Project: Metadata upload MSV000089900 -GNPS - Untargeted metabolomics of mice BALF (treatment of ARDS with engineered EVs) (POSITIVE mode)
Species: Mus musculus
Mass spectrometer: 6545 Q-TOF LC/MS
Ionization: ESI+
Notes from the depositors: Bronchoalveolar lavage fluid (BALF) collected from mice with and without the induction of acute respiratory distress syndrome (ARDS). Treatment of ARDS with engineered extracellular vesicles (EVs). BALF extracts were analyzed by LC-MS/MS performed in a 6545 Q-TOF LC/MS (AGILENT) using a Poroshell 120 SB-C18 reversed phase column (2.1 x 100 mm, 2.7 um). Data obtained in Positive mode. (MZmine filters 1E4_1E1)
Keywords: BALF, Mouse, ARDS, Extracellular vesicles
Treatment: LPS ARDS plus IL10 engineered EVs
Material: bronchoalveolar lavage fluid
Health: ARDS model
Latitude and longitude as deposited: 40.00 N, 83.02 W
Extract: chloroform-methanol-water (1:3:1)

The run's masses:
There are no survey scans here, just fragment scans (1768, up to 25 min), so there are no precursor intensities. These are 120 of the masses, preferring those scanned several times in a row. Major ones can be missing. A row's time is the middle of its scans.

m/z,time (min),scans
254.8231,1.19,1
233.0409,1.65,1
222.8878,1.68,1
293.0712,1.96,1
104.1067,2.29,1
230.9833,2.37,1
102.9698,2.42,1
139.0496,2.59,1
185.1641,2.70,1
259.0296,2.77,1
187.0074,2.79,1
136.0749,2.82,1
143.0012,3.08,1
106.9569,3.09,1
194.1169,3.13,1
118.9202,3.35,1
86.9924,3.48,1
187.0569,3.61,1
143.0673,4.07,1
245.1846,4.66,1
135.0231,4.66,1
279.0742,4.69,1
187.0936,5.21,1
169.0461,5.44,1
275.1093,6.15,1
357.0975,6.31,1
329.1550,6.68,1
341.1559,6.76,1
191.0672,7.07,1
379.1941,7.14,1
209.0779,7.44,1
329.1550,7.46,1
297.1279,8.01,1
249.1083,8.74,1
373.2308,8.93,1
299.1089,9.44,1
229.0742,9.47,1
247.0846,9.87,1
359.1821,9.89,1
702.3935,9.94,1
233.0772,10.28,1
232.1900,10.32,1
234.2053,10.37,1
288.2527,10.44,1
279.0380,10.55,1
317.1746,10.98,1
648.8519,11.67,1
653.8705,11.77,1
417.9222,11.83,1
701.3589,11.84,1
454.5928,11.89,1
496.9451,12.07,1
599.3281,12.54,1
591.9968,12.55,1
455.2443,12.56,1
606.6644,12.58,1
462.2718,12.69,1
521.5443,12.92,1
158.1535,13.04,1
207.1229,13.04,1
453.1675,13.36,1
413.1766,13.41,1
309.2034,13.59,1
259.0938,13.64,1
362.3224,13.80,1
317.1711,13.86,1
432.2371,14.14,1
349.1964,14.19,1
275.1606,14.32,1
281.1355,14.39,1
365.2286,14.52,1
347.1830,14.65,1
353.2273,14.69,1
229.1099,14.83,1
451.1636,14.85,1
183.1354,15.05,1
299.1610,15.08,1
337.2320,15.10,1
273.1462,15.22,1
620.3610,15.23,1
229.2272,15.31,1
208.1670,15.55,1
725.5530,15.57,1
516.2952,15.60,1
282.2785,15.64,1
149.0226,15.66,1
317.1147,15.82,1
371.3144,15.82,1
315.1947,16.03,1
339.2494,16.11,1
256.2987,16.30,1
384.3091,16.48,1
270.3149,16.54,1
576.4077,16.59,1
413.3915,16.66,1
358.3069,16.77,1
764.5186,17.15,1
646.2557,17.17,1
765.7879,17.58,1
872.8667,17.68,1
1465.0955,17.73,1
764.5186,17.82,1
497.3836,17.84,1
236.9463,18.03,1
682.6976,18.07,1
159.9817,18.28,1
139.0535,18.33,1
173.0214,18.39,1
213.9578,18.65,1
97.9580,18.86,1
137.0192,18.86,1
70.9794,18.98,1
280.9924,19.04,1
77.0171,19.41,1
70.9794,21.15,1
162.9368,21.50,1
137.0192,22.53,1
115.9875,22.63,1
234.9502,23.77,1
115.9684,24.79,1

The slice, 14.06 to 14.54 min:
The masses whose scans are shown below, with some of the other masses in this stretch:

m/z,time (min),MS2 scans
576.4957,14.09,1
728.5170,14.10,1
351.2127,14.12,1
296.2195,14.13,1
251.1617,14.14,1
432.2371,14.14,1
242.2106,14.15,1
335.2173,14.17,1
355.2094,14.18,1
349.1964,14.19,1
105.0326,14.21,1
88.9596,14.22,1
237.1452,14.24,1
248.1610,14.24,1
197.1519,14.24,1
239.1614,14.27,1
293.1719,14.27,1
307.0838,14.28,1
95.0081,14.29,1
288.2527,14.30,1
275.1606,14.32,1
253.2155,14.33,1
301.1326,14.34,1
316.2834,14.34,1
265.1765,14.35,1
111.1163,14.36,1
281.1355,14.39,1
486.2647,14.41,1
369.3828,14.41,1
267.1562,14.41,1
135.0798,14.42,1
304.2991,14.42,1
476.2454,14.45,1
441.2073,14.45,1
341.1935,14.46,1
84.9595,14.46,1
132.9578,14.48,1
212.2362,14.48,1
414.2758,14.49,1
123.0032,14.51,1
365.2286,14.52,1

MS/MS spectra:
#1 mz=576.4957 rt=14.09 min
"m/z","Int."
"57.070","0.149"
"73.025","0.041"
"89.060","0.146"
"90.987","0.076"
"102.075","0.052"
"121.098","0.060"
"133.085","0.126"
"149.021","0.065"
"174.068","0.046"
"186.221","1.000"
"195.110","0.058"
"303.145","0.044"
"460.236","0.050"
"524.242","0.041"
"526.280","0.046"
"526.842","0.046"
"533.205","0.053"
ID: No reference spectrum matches. No formula scored well.

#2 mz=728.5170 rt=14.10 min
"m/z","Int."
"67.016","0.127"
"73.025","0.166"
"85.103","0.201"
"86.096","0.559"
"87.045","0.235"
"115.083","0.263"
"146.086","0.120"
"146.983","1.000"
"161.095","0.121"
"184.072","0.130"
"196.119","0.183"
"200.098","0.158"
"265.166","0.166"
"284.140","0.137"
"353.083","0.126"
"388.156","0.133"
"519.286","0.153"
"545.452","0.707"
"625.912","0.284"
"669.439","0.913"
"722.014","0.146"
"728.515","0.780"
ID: Ion formula probably C38H76NNaO8P+. Confidence 0.58.
Assigned peaks: 728.515 = C38H76NNaO8P+ precursor; 669.439 = C35H67NaO8P+ loss of C3H9N; 196.119 = C7H18NO5+; 161.095 = C11H13O+; 87.045 = C4H7O2+; 86.096 = C5H12N+

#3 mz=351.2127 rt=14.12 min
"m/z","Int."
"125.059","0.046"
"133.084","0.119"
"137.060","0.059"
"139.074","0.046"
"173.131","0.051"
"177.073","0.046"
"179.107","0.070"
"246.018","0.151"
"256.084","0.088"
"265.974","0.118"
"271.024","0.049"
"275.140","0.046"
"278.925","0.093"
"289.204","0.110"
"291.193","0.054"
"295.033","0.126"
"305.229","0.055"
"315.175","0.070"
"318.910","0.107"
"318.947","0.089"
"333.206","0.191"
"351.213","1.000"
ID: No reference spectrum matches. No formula scored well.

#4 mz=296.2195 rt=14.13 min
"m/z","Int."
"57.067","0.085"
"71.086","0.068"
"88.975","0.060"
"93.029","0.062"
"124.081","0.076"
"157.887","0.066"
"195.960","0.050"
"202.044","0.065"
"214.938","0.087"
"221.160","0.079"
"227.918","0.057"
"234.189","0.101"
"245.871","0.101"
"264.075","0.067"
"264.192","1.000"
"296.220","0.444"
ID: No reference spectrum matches. No formula scored well. Losses from the precursor: CH4O to 264.192.

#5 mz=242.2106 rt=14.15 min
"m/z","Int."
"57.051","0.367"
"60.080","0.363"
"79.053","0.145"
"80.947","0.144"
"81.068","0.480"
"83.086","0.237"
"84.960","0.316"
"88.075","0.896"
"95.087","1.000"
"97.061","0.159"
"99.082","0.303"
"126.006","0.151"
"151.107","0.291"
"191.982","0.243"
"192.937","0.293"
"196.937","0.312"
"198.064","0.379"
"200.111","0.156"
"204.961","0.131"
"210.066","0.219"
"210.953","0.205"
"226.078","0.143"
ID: Ion formula probably C14H28NO2+.

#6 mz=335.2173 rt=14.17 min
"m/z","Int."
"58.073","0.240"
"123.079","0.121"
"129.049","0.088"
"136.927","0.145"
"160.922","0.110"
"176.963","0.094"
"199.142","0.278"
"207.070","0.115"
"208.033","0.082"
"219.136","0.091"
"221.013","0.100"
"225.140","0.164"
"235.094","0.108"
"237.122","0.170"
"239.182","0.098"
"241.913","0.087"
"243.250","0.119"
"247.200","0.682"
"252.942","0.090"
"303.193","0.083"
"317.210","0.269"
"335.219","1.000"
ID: Ion formula probably C18H32NaO4+. A better scan would help confirm this.

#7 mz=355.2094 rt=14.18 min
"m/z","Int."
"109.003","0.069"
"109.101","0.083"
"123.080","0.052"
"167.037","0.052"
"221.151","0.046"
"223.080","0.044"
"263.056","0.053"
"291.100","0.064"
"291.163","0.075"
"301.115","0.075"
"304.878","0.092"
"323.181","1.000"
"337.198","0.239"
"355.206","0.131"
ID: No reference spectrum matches. Candidate ion formulas, none certain: C14H31N2O8+ 0.19. Losses from the precursor: H2O to 337.198, CH4O to 323.181.

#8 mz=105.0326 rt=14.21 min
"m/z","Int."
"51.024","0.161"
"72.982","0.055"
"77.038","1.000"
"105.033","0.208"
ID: Ion formula probably C7H5O+. May be an in-source fragment. Confidence 0.79.
Assigned peaks: 105.033 = C7H5O+ precursor; 77.038 = C6H5+ loss of CO; 51.024 = C4H3+ loss of C3H2O

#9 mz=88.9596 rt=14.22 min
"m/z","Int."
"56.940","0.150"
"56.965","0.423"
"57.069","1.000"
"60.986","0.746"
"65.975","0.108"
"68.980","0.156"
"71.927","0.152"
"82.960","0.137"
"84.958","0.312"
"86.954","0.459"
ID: Reads as inorganic or metal-containing ion. Confidence 0.80.

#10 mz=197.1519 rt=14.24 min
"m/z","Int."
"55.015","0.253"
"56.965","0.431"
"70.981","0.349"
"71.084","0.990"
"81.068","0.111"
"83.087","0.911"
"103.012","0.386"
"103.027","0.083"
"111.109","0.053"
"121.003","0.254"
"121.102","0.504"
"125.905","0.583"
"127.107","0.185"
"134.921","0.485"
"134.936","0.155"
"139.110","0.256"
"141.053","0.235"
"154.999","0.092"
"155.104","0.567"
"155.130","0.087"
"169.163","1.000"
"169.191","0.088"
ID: Ion formula probably C12H21O2+. A better scan would help confirm this. Some main peaks are unassigned, so the spectrum may be mixed.

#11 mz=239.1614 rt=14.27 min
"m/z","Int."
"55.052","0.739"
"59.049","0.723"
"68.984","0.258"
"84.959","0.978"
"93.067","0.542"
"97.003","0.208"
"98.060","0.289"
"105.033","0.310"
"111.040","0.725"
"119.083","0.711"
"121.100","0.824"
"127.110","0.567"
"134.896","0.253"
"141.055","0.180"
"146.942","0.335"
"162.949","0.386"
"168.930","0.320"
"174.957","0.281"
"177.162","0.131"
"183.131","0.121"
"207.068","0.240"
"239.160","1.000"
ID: Ion formula probably C12H24NaO3+. Another ion of the same compound would help confirm this.

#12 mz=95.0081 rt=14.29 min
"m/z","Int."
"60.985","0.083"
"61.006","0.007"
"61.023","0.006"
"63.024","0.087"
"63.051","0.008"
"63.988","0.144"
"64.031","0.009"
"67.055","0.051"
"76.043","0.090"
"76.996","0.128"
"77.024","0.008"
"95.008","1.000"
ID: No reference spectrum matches. No formula scored well. Losses from the precursor: H2O to 76.996.

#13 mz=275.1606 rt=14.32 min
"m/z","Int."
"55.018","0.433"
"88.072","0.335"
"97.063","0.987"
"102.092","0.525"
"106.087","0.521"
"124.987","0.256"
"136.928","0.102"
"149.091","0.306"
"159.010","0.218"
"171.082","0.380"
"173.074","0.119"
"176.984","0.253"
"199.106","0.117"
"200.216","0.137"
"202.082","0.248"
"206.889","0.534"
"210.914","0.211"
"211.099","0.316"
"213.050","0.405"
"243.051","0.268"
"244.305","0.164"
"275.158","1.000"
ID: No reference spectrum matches. No formula scored well.

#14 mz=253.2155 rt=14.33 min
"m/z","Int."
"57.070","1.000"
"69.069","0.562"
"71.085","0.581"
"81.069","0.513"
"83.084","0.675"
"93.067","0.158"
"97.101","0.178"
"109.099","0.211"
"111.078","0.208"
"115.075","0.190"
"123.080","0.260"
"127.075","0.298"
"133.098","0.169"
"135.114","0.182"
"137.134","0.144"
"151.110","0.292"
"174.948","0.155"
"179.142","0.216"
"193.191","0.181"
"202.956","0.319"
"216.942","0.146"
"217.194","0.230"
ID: Composition C16H29O2+; not identified further. Confidence 1.00.
Assigned peaks: 217.194 = C16H25+ loss of 2 H2O; 179.142 = C12H19O+ loss of C4H10O; 151.110 = C10H15O+; 127.075 = C7H11O2+; 123.080 = C8H11O+; 115.075 = C6H11O2+; 109.099 = C8H13+; 97.101 = C7H13+; 83.084 = C6H11+; 81.069 = C6H9+; 71.085 = C5H11+; 69.069 = C5H9+; 57.070 = C4H9+

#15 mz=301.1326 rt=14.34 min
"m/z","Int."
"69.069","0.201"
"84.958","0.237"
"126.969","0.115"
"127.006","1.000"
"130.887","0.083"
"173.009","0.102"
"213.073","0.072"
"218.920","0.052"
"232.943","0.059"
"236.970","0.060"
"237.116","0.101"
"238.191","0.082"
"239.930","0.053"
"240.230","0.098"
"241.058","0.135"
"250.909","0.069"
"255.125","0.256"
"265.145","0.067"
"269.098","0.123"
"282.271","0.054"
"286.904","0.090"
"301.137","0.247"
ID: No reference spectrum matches. No formula scored well. Losses from the precursor: CH2O2 to 255.125, CH2O2 + H2O to 237.116.

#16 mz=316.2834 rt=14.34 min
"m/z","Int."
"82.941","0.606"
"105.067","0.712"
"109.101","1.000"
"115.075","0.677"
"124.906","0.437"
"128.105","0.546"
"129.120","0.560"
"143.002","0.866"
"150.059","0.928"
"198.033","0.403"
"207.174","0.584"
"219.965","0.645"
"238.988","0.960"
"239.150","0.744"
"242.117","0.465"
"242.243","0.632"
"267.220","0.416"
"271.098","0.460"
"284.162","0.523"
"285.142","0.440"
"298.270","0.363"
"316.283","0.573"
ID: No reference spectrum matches. No formula scored well. Losses from the precursor: H2O to 298.270.

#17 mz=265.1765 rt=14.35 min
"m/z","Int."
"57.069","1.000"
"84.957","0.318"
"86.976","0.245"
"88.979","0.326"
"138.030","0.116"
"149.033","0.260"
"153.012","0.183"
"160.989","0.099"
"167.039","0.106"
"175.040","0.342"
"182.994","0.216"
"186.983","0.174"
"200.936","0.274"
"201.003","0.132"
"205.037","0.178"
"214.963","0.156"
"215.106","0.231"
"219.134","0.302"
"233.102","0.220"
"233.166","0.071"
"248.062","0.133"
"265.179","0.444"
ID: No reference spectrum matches. No formula scored well. Losses from the precursor: C2H6O to 219.134.

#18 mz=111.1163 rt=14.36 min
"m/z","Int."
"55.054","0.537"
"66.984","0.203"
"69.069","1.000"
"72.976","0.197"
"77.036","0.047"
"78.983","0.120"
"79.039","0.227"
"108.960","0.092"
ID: Ion formula probably C8H15+. May be an in-source fragment. Confidence 0.87.
Assigned peaks: 69.069 = C5H9+ loss of C3H6; 55.054 = C4H7+ loss of C4H8

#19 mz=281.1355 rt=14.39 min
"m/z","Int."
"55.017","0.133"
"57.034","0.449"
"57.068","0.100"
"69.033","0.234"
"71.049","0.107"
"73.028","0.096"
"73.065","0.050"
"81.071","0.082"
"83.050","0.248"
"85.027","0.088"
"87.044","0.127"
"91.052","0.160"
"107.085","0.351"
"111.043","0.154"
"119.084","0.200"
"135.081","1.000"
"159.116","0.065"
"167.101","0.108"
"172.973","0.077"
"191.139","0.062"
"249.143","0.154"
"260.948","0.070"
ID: Ion formula probably C15H21O5+. A better scan would help confirm this. Confidence 0.80.
Assigned peaks: 159.116 = C12H15+; 135.081 = C9H11O+; 119.084 = C9H11+; 111.043 = C6H7O2+; 107.085 = C8H11+; 91.052 = C7H7+; 87.044 = C4H7O2+; 85.027 = C4H5O2+; 83.050 = C5H7O+; 73.065 = C4H9O+; 73.028 = C3H5O2+; 71.049 = C4H7O+; 69.033 = C4H5O+; 57.068 = C4H9+; 57.034 = C3H5O+; 55.017 = C3H3O+
Ranked candidates for C15H22O6 [M+H-H2O]+: Cc1ccc(C2OC(CO)C(O)C(C(O)CO)O2)cc1C: 0.13; Cc1ccc(C2OCC(O)C(C(O)C(O)CO)O2)cc1C: 0.05; other: 0.82

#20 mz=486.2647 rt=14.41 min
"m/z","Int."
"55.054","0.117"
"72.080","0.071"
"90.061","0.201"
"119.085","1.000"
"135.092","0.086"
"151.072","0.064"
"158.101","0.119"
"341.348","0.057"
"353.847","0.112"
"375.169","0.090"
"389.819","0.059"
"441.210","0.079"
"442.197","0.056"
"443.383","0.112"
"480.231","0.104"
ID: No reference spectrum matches. No formula scored well.

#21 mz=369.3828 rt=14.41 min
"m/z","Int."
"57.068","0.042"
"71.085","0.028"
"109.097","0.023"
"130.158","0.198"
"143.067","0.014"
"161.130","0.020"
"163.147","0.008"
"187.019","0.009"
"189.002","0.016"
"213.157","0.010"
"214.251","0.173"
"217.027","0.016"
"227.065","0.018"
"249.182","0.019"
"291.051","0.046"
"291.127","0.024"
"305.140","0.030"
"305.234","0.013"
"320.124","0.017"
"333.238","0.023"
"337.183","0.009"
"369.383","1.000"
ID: Ion formula probably C23H49N2O+. A better scan would help confirm this. Confidence 0.81.
Assigned peaks: 369.383 = C23H49N2O+ precursor; 214.251 = C14H32N+; 163.147 = C12H19+; 161.130 = C12H17+; 130.158 = C8H20N+; 71.085 = C5H11+; 57.068 = C4H9+

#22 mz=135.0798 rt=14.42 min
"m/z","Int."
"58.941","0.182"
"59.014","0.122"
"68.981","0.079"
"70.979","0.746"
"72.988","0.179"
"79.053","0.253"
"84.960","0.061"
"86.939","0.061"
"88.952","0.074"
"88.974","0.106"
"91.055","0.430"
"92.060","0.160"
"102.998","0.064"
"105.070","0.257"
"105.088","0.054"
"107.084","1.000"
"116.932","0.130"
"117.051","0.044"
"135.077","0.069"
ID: C9H11O+; most likely C9H10O as [M+H]+. No structure assigned. Confidence 0.77.
Assigned peaks: 107.084 = C8H11+ loss of CO; 105.070 = C8H9+ loss of CH2O; 91.055 = C7H7+ loss of C2H4O; 79.053 = C6H7+ loss of C3H4O

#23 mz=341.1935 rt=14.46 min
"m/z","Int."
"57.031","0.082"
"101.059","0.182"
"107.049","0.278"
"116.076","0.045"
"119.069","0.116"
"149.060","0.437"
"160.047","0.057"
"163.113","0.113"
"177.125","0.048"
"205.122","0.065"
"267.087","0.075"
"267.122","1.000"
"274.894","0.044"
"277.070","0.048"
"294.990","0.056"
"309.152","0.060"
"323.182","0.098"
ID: C18H29O6+; most likely C18H28O6 as [M+H]+. No structure assigned. Confidence 0.88. Class: Benzene and substituted derivatives. A better scan would help confirm this.
Assigned peaks: 323.182 = C18H27O5+ loss of H2O; 267.122 = C14H19O5+ loss of C4H10O; 205.122 = C13H17O2+; 177.125 = C12H17O+; 149.060 = C9H9O2+; 119.069 = C5H11O3+; 107.049 = C7H7O+; 101.059 = C5H9O2+
Ranked candidates for C18H28O6 [M+H]+: CC(C)(C)c1cc(CCC(=O)OCC(CO)(CO)CO)ccc1O (in silico): 0.17; other: 0.83

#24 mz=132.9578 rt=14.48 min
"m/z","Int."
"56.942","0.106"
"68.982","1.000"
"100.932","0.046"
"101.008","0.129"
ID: Reads as inorganic or metal-containing ion. Confidence 0.80.

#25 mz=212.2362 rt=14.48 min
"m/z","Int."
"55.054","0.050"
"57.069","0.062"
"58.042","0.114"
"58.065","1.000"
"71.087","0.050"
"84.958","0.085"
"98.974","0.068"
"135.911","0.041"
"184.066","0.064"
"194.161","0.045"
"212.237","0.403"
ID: C14H30N+; most likely C14H29N as [M+H]+. No structure assigned. Confidence 0.73.
Assigned peaks: 212.237 = C14H30N+ precursor; 71.087 = C5H11+; 58.065 = C3H8N+; 57.069 = C4H9+; 55.054 = C4H7+

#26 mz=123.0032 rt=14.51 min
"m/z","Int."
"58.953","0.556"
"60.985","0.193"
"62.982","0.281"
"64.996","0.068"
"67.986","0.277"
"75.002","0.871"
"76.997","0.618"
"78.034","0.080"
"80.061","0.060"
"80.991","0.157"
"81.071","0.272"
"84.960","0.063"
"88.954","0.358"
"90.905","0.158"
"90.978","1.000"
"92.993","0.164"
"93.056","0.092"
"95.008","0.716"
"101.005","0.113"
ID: Reads as inorganic or metal-containing ion. A better scan would help confirm this. Confidence 0.74.

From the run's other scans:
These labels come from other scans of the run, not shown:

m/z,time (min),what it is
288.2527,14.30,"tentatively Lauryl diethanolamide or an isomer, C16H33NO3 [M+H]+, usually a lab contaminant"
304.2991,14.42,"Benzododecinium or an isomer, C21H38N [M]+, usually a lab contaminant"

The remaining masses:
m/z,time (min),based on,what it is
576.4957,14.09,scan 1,unknown
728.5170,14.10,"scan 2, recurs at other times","tentatively C38H76NNaO8P+ (perhaps background, or a peak's tail)"
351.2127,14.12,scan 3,unknown
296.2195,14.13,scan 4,unknown
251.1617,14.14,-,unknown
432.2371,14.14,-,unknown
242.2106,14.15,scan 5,tentatively C14H28NO2+
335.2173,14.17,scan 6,tentatively C18H32NaO4+
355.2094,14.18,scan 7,unknown
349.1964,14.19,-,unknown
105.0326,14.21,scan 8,tentatively C7H5O+
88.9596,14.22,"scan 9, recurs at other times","probably an inorganic or metal-containing ion (perhaps background, or a peak's tail)"
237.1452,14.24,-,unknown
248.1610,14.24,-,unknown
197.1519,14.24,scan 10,tentatively C12H21O2+ (the spectrum may be mixed)
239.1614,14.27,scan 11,tentatively C12H24NaO3+
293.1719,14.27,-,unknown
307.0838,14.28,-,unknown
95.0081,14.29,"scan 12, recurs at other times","unknown (perhaps background, or a peak's tail)"
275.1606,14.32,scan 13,unknown
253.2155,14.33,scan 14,C16H29O2+
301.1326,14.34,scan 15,unknown
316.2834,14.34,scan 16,unknown
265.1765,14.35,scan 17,unknown
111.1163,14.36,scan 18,tentatively C8H15+
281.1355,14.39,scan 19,tentatively C15H21O5+
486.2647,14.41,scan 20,unknown
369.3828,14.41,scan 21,tentatively C23H49N2O+
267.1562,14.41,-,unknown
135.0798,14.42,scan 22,probably C9H10O [M+H]+
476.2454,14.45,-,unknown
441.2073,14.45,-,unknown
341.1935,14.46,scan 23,probably C18H28O6 [M+H]+
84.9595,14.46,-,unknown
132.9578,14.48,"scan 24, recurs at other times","probably an inorganic or metal-containing ion (perhaps background, or a peak's tail)"
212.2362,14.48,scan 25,probably C14H29N [M+H]+
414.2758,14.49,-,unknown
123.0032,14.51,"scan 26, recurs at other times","probably an inorganic or metal-containing ion (perhaps background, or a peak's tail)"
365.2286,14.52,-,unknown